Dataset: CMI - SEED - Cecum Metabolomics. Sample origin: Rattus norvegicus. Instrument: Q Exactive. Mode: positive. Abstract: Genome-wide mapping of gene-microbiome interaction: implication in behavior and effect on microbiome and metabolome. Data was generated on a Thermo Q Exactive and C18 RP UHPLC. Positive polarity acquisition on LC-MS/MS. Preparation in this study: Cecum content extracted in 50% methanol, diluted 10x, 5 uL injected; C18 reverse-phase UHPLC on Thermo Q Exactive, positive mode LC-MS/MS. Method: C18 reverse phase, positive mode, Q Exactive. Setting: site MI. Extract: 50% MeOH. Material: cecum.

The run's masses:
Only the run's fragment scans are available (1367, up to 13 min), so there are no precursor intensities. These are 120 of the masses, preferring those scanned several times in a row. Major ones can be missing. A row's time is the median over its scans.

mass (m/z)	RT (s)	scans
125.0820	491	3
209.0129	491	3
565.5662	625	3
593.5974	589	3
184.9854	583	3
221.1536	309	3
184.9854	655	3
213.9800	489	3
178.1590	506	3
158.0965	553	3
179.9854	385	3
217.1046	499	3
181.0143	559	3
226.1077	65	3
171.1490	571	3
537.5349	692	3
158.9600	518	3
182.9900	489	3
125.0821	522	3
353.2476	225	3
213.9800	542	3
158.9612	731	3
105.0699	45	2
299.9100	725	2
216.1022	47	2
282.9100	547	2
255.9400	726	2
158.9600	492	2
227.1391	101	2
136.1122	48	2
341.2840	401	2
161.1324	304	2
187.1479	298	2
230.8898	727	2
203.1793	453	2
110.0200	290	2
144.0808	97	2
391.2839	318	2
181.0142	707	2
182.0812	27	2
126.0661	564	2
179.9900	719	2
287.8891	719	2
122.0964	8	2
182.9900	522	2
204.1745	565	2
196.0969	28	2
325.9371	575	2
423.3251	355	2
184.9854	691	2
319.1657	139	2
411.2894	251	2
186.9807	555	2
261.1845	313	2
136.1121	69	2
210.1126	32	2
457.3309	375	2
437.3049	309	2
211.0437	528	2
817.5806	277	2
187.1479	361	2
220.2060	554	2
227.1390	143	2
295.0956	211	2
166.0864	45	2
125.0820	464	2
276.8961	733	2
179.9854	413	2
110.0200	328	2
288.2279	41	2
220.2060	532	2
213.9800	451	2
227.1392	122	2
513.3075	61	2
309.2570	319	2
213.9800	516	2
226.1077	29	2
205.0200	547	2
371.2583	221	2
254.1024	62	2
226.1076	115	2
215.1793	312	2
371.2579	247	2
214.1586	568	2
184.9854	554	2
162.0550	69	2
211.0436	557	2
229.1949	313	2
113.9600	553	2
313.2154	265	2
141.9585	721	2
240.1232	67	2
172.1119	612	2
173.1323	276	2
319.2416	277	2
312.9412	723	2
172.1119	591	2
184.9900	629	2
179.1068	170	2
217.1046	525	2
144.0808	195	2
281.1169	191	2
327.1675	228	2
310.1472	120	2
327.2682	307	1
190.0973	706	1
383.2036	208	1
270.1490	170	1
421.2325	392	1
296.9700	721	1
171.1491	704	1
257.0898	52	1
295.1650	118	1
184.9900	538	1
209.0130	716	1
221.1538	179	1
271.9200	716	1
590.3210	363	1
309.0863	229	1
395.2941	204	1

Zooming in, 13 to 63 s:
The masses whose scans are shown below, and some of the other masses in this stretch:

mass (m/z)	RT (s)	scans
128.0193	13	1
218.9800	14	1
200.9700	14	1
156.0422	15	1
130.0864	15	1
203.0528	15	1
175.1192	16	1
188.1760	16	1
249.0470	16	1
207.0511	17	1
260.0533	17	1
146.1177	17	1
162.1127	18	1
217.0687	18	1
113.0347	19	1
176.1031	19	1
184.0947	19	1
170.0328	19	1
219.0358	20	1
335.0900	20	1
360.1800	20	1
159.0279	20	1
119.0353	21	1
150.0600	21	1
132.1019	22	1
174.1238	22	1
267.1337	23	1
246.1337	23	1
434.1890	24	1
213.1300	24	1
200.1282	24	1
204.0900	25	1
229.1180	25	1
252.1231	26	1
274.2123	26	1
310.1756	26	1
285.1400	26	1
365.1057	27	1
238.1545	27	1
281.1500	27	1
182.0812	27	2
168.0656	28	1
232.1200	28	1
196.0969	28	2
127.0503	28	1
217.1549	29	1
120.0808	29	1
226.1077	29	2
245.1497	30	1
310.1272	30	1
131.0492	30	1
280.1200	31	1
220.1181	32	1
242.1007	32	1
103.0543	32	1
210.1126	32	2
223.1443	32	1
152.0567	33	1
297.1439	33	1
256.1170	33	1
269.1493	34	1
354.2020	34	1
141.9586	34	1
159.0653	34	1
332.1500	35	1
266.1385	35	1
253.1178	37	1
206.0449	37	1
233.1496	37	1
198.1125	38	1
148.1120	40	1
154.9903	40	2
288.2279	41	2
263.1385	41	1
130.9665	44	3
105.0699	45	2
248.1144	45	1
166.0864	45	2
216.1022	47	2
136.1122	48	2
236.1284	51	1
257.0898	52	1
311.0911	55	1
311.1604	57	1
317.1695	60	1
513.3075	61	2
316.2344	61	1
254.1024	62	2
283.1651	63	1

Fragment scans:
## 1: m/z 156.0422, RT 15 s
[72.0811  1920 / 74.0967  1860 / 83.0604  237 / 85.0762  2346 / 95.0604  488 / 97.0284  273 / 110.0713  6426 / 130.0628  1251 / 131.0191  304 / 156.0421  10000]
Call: Reads as inorganic or metal-containing ion. This scan alone may not settle the call.

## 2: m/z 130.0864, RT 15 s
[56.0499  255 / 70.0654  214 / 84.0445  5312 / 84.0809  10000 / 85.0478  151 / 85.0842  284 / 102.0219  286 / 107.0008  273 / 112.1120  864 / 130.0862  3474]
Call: [M+H]+ of C6H11NO2; best candidate, uncertain: Pipecolic acid, O=C(O)C1CCCCN1. Likely class: Carboxylic acids and derivatives.
Chance of each structure for C6H11NO2 [M+H]+:
  Pipecolic acid, O=C(O)C1CCCCN1 0.70
  not listed 0.30
Assigned peaks:
  84.0445: C4H6NO+
  84.0809: C5H10N+
  130.0862: C6H12NO2+ precursor

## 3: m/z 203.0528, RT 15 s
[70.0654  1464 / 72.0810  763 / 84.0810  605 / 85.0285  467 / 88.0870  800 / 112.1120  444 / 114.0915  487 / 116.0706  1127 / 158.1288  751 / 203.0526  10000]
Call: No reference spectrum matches. No formula scored well.

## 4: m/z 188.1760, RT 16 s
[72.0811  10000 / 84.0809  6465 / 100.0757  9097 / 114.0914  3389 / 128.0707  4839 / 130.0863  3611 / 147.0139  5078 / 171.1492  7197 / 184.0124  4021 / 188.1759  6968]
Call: [M+H]+ of C9H21N3O; best candidate, uncertain: N1-Acetylspermidine, CC(=O)NCCCNCCCCN. Likely class: Carboximidic acids and derivatives.
Chance of each structure for C9H21N3O [M+H]+:
  N1-Acetylspermidine, CC(=O)NCCCNCCCCN 0.55
  N8-Acetylspermidine, CC(=O)NCCCCNCCCN 0.05
  not listed 0.40
Assigned peaks:
  72.0811: C4H10N+
  84.0809: C5H10N+
  100.0757: C5H10NO+
  114.0914: C6H12NO+
  171.1492: C9H19N2O+
  188.1759: C9H22N3O+ precursor

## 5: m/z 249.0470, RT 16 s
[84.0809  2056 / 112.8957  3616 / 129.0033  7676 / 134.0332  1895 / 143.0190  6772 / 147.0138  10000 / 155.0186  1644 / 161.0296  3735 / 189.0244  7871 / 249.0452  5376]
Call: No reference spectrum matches. No formula scored well.

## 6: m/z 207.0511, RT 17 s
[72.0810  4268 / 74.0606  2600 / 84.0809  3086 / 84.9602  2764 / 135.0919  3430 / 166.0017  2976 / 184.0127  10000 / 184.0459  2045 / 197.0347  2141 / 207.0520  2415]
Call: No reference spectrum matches. No formula scored well. Small ions: 84.0809 C5H10N+. Often a marker: 84.0809 (lysine or pipecolate immonium); isomers are possible.

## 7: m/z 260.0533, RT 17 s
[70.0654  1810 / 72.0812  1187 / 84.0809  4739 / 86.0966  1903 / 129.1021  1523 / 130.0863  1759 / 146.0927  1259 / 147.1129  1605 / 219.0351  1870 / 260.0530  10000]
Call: Ion formula probably C6H15NO8P+. The call may need more than this one scan.
Chance of each structure for C6H14NO8P [M+H]+:
  glycero-3-phosphoserine, NC(COP(=O)(O)OCC(O)CO)C(=O)O 0.33
  not listed 0.67
Assigned peaks:
  70.0654: C4H8N+
  72.0812: C4H10N+
  84.0809: C5H10N+
  86.0966: C5H12N+
  130.0863: C6H12NO2+
  260.0530: C6H15NO8P+ precursor

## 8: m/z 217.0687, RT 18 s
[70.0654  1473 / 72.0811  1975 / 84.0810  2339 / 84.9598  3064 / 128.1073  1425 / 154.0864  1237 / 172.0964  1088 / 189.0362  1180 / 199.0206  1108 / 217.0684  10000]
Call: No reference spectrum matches. No formula scored well. Small ions: 70.0654 C4H8N+. Often a marker: 70.0654 (proline immonium); isomers are possible.

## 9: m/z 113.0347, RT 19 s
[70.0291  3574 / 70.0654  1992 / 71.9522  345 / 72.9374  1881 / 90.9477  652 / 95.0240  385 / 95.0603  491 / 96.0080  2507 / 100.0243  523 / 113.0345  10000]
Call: Likely Uracil, O=c1cc[nH]c(=O)[nH]1 (C4H4N2O2, [M+H]+). Likely class: Diazines.
Chance of each structure for C4H4N2O2 [M+H]+:
  Uracil, O=c1cc[nH]c(=O)[nH]1 0.79
  not listed 0.21
Assigned peaks:
  70.0291: C3H4NO+
  95.0240: C4H3N2O+
  96.0080: C4H2NO2+
  113.0345: C4H5N2O2+ precursor

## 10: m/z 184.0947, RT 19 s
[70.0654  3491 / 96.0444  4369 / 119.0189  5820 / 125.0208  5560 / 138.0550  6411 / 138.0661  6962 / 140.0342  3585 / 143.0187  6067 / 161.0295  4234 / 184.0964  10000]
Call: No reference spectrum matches. No formula scored well. Neutral losses: C3H9N to 125.0208. Small ions: 138.0661 C6H8N3O+, 138.0550 C7H8NO2+, 70.0654 C4H8N+. Often a marker: 70.0654 (proline immonium); isomers are possible.

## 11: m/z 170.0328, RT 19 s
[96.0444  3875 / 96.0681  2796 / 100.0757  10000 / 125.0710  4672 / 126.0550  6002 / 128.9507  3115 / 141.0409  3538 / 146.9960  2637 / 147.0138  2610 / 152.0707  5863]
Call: Reads as inorganic or metal-containing ion. This scan alone may not settle the call.

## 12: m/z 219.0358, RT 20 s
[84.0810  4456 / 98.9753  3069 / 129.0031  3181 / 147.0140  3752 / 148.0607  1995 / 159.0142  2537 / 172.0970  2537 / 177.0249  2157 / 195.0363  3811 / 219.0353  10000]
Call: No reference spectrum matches. No formula scored well. Neutral losses: C2H2O to 177.0249, C2H4O2 to 159.0142.

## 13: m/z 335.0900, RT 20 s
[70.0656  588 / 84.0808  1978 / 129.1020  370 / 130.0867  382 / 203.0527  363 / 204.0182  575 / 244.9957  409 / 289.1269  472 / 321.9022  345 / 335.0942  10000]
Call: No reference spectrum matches. Tentative formulas, best first: C12H19N2O7S+, score 0.17. Small ions: 130.0867 C6H12NO2+, 84.0808 C5H10N+, 70.0656 C4H8N+. Often a marker: 84.0808 (lysine or pipecolate immonium), 70.0656 (proline immonium); isomers are possible.

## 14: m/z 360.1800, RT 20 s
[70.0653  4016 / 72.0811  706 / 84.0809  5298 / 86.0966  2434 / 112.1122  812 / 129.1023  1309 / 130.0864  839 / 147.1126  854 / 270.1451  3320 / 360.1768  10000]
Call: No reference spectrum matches. No formula scored well. Small ions: 147.1126 C6H15N2O2+, 130.0864 C6H12NO2+, 129.1023 C6H13N2O+, 112.1122 C7H14N+, 86.0966 C5H12N+, 84.0809 C5H10N+, 72.0811 C4H10N+, 70.0653 C4H8N+. Often a marker: 86.0966 (leucine or isoleucine immonium), 84.0809 (lysine or pipecolate immonium), 70.0653 (proline immonium); isomers are possible.

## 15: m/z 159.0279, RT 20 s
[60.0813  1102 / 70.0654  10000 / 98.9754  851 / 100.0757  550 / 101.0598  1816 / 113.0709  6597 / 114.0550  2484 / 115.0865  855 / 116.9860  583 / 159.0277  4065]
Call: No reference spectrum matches. No formula scored well.

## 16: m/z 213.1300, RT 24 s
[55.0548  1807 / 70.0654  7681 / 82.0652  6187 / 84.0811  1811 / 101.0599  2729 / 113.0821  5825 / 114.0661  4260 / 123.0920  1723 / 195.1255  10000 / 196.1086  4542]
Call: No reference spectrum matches. No formula scored well. Small ions: 55.0548 C4H7+.

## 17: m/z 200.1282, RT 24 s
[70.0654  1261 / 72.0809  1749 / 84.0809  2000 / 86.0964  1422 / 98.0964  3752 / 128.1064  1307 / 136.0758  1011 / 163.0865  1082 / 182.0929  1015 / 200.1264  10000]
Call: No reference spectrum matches. Tentative formulas, best first: C10H18NO3+, score 0.55. Assuming C10H18NO3+: fragments: 136.0758 C8H10NO+, 128.1064 C7H14NO+, 98.0964 C6H12N+, 86.0964 C5H12N+, 84.0809 C5H10N+, 72.0809 C4H10N+, 70.0654 C4H8N+.

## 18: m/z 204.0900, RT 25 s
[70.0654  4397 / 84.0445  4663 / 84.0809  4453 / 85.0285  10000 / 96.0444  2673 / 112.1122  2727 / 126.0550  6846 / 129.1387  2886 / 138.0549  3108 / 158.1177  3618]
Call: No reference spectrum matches. No formula scored well. Small ions: 138.0549 C7H8NO2+, 112.1122 C7H14N+, 96.0444 C5H6NO+, 84.0809 C5H10N+, 84.0445 C4H6NO+, 70.0654 C4H8N+. Often a marker: 84.0809 (lysine or pipecolate immonium), 84.0445 (glutamate or glutamine fragment), 70.0654 (proline immonium); isomers are possible.

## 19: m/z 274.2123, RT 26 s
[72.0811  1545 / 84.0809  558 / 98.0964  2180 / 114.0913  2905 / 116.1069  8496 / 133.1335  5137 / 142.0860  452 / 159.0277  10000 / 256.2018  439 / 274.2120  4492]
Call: Ion formula probably C13H28N3O3+.
Assigned peaks:
  72.0811: C4H10N+
  84.0809: C5H10N+
  98.0964: C6H12N+
  114.0913: C6H12NO+
  116.1069: C6H14NO+
  133.1335: C6H17N2O+
  142.0860: C7H12NO2+
  256.2018: C13H26N3O2+
  274.2120: C13H28N3O3+ precursor

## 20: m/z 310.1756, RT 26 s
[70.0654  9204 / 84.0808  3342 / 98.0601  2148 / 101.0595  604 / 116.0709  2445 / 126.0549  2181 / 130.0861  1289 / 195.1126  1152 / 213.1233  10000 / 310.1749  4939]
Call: Likely Pro-Pro-Pro, O=C(O)C1CCCN1C(=O)C1CCCN1C(=O)C1CCCN1 or a close isomer (C15H23N3O4, [M+H]+).
Assigned peaks:
  70.0654: C4H8N+
  84.0808: C5H10N+
  98.0601: C5H8NO+
  101.0595: C5H9O2+
  116.0709: C5H10NO2+
  126.0549: C6H8NO2+
  130.0861: C6H12NO2+
  195.1126: C10H15N2O2+
  213.1233: C10H17N2O3+
  310.1749: C15H24N3O4+ precursor

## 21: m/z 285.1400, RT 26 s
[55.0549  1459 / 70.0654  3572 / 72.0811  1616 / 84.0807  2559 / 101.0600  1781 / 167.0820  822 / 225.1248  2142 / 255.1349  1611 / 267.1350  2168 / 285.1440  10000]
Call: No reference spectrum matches. No formula scored well. Small ions: 84.0807 C5H10N+, 72.0811 C4H10N+, 70.0654 C4H8N+, 55.0549 C4H7+. Often a marker: 84.0807 (lysine or pipecolate immonium), 70.0654 (proline immonium); isomers are possible.

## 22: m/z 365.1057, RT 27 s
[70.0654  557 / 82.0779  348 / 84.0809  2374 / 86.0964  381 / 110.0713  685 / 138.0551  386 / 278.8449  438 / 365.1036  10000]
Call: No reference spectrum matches. Tentative formulas, best first: C19H17N4O2S+, score 0.25. Small ions: 138.0551 C7H8NO2+, 110.0713 C5H8N3+, 86.0964 C5H12N+, 84.0809 C5H10N+, 70.0654 C4H8N+. Often a marker: 110.0713 (histidine immonium), 86.0964 (leucine or isoleucine immonium), 84.0809 (lysine or pipecolate immonium); isomers are possible.

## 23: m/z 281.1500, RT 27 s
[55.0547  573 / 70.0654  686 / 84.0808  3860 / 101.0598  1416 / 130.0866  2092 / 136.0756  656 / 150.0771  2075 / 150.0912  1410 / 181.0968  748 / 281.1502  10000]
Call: Ion formula probably C14H21N2O4+. Another ion of the same compound would help confirm this.
Assigned peaks:
  55.0547: C4H7+
  70.0654: C4H8N+
  84.0808: C5H10N+
  101.0598: C5H9O2+
  130.0866: C6H12NO2+
  136.0756: C8H10NO+
  150.0912: C9H12NO+
  181.0968: C9H13N2O2+
  281.1502: C14H21N2O4+ precursor

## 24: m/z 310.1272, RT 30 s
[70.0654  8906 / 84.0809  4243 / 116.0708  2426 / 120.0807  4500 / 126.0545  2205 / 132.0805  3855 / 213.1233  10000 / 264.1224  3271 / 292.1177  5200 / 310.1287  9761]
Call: Ion formula probably C15H20NO6+.
Assigned peaks:
  70.0654: C4H8N+
  84.0809: C5H10N+
  116.0708: C5H10NO2+
  120.0807: C8H10N+
  126.0545: C6H8NO2+
  132.0805: C9H10N+
  264.1224: C14H18NO4+
  292.1177: C15H18NO5+
  310.1287: C15H20NO6+ precursor

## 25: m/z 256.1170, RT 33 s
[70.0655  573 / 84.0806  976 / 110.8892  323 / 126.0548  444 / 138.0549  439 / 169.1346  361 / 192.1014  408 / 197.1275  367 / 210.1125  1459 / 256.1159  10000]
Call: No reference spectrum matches. Tentative formulas, best first: C12H18NO5+, score 0.70. Top candidate: [M+H]+ of C12H17NO5. Assuming C12H18NO5+: assigned ions: 210.1125 C11H16NO3+, 192.1014 C11H14NO2+, 138.0549 C7H8NO2+, 126.0548 C6H8NO2+, 84.0806 C5H10N+, 70.0655 C4H8N+. Neutral losses: CH2O2 to 210.1125, CH2O2 + H2O to 192.1014.

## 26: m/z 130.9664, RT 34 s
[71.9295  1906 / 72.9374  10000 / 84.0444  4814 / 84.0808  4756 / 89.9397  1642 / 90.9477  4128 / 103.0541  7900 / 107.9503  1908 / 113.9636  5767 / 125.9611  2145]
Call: Likely iron adduct ion: FeC2H5NO2+.

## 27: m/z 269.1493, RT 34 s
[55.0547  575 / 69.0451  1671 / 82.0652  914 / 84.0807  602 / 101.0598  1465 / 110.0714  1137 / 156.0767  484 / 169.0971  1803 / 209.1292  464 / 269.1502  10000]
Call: Ion formula probably C13H21N2O4+. Another ion of the same compound would help confirm this.
Assigned peaks:
  55.0547: C4H7+
  69.0451: C3H5N2+
  82.0652: C5H8N+
  84.0807: C5H10N+
  101.0598: C5H9O2+
  169.0971: C8H13N2O2+
  209.1292: C11H17N2O2+
  269.1502: C13H21N2O4+ precursor

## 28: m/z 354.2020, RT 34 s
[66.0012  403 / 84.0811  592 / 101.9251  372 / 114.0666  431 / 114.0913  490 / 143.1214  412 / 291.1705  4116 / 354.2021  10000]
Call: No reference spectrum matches. Tentative formulas, best first: C17H28N3O5+, score 0.41. Small ions: 114.0913 C6H12NO+, 84.0811 C5H10N+.

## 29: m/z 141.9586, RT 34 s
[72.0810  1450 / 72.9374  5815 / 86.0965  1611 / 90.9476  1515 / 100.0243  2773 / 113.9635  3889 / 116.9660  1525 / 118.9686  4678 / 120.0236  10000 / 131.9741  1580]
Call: Likely iron adduct ion: FeC3H4NO2+.

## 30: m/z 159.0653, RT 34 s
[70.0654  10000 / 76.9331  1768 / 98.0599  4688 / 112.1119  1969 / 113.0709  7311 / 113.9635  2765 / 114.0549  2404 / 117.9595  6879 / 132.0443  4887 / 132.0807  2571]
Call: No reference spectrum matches. No formula scored well. Small ions: 114.0549 C5H8NO2+, 113.0709 C5H9N2O+.

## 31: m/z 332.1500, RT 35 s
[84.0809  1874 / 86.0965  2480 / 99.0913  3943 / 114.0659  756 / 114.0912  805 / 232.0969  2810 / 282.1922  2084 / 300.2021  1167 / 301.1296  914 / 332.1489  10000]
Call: Ion formula probably C18H22NO5+. This scan alone may not settle the call.

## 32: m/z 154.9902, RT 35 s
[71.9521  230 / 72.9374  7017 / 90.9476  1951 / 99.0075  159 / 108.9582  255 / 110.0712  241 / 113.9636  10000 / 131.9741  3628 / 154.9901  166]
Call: Reads as inorganic or metal-containing ion.

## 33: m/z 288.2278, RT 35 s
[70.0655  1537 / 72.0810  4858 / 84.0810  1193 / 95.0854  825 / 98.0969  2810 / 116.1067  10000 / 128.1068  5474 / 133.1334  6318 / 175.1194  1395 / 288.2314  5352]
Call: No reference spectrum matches. Tentative formulas, best first: C14H30N3O3+, score 0.76. Top candidate: [M+H]+ of C14H29N3O3. Assuming C14H30N3O3+: peaks explained: 133.1334 C6H17N2O+, 128.1068 C7H14NO+, 116.1067 C6H14NO+, 98.0969 C6H12N+, 95.0854 C7H11+, 84.0810 C5H10N+, 72.0810 C4H10N+, 70.0655 C4H8N+.

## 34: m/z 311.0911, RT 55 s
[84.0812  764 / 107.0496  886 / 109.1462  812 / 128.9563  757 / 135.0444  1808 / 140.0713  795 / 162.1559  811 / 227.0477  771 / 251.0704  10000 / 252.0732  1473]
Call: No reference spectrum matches. No formula scored well. Neutral losses: C2H4O2 to 251.0704. Small ions: 140.0713 C7H10NO2+, 107.0496 C7H7O+, 84.0812 C5H10N+.

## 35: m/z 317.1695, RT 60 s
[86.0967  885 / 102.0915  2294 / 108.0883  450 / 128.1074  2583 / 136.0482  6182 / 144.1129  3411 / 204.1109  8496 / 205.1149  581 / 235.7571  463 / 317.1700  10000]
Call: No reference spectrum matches. No formula scored well. Small ions: 144.1129 C6H14N3O+, 128.1074 C7H14NO+, 102.0915 C5H12NO+, 86.0967 C5H12N+.

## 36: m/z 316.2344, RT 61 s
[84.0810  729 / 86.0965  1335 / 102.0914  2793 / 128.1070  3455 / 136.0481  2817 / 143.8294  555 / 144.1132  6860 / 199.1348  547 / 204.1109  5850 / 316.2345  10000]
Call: C14H30N5O3+; most likely C14H29N5O3 as [M+H]+. No structure assigned. Likely class: Carboxylic acids and derivatives.
Assigned peaks:
  84.0810: C5H10N+
  86.0965: C5H12N+
  102.0914: C5H12NO+
  128.1070: C7H14NO+
  144.1132: C6H14N3O+
  316.2345: C14H30N5O3+ precursor

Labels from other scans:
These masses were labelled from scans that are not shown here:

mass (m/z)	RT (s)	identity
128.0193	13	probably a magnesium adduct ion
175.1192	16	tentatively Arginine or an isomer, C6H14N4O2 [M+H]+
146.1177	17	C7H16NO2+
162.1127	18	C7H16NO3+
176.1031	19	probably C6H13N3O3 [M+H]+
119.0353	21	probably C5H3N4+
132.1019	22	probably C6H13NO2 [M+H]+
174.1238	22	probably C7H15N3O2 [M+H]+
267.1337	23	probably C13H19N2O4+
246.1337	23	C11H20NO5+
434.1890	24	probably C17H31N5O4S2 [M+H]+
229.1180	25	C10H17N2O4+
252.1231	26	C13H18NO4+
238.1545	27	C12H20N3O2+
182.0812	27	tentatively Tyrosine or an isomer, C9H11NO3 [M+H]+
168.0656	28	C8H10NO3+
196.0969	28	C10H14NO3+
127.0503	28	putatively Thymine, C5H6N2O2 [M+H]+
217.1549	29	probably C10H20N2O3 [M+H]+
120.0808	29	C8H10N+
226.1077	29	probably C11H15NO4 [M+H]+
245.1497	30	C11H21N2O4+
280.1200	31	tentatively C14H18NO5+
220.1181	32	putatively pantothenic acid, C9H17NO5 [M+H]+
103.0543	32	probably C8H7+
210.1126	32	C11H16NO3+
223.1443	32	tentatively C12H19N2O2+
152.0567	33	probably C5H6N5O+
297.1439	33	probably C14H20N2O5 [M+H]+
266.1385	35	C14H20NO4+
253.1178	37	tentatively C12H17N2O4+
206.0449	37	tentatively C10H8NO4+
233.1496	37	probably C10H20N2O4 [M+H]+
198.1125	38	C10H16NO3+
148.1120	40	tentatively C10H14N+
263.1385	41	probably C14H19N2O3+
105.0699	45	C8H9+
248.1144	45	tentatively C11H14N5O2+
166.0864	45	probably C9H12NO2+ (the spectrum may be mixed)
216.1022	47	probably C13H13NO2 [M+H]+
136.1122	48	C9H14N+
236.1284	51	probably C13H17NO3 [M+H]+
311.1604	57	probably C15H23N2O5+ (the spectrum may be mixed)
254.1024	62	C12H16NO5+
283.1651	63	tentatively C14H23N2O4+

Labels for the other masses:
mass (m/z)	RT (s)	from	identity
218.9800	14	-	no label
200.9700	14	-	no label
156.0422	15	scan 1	probably an inorganic or metal-containing ion
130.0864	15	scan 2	tentatively Pipecolic acid, C6H11NO2 [M+H]+
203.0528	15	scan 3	no label
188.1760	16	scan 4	tentatively N1-Acetylspermidine, C9H21N3O [M+H]+
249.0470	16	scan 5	no label
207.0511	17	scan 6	no label
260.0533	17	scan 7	tentatively C6H15NO8P+
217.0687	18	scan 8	no label
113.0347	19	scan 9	likely Uracil, C4H4N2O2 [M+H]+
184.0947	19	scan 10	no label
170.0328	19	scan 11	probably an inorganic or metal-containing ion
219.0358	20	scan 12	no label
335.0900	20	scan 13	no label
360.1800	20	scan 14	no label
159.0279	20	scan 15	no label
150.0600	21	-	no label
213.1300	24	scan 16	no label
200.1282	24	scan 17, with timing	probably [M+H-NH3]+ of the molecule that gives 217.1549 (C10H20N2O3)
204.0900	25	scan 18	no label
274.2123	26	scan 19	tentatively C13H28N3O3+
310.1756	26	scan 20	likely Pro-Pro-Pro or an isomer, C15H23N3O4 [M+H]+
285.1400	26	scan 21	no label
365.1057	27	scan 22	no label
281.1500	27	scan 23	tentatively C14H21N2O4+
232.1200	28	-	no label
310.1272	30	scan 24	tentatively C15H20NO6+
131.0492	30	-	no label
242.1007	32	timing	probably [M+Na]+ of the molecule that gives 220.1181 (putatively pantothenic acid)
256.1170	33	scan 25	no label
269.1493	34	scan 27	tentatively C13H21N2O4+
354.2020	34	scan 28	no label
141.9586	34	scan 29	probably an iron adduct ion
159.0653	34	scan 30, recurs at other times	no label (perhaps background, or a peak's tail)
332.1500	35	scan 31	tentatively C18H22NO5+
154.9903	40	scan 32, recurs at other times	probably an inorganic or metal-containing ion (perhaps background, or a peak's tail)
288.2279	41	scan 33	no label
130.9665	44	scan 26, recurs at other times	probably an iron adduct ion (perhaps background, or a peak's tail)
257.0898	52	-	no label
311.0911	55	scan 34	no label
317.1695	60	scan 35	no label
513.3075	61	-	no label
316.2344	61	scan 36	probably C14H29N5O3 [M+H]+

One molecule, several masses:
- At 29 s, 2 masses probably come from one molecule, C10H20N2O3: 217.1549 [M+H]+ and 200.1282 [M+H-NH3]+.
- At 32 s, 2 masses probably come from one molecule, putatively pantothenic acid (C9H17NO5): 220.1181 [M+H]+ and 242.1007 [M+Na]+.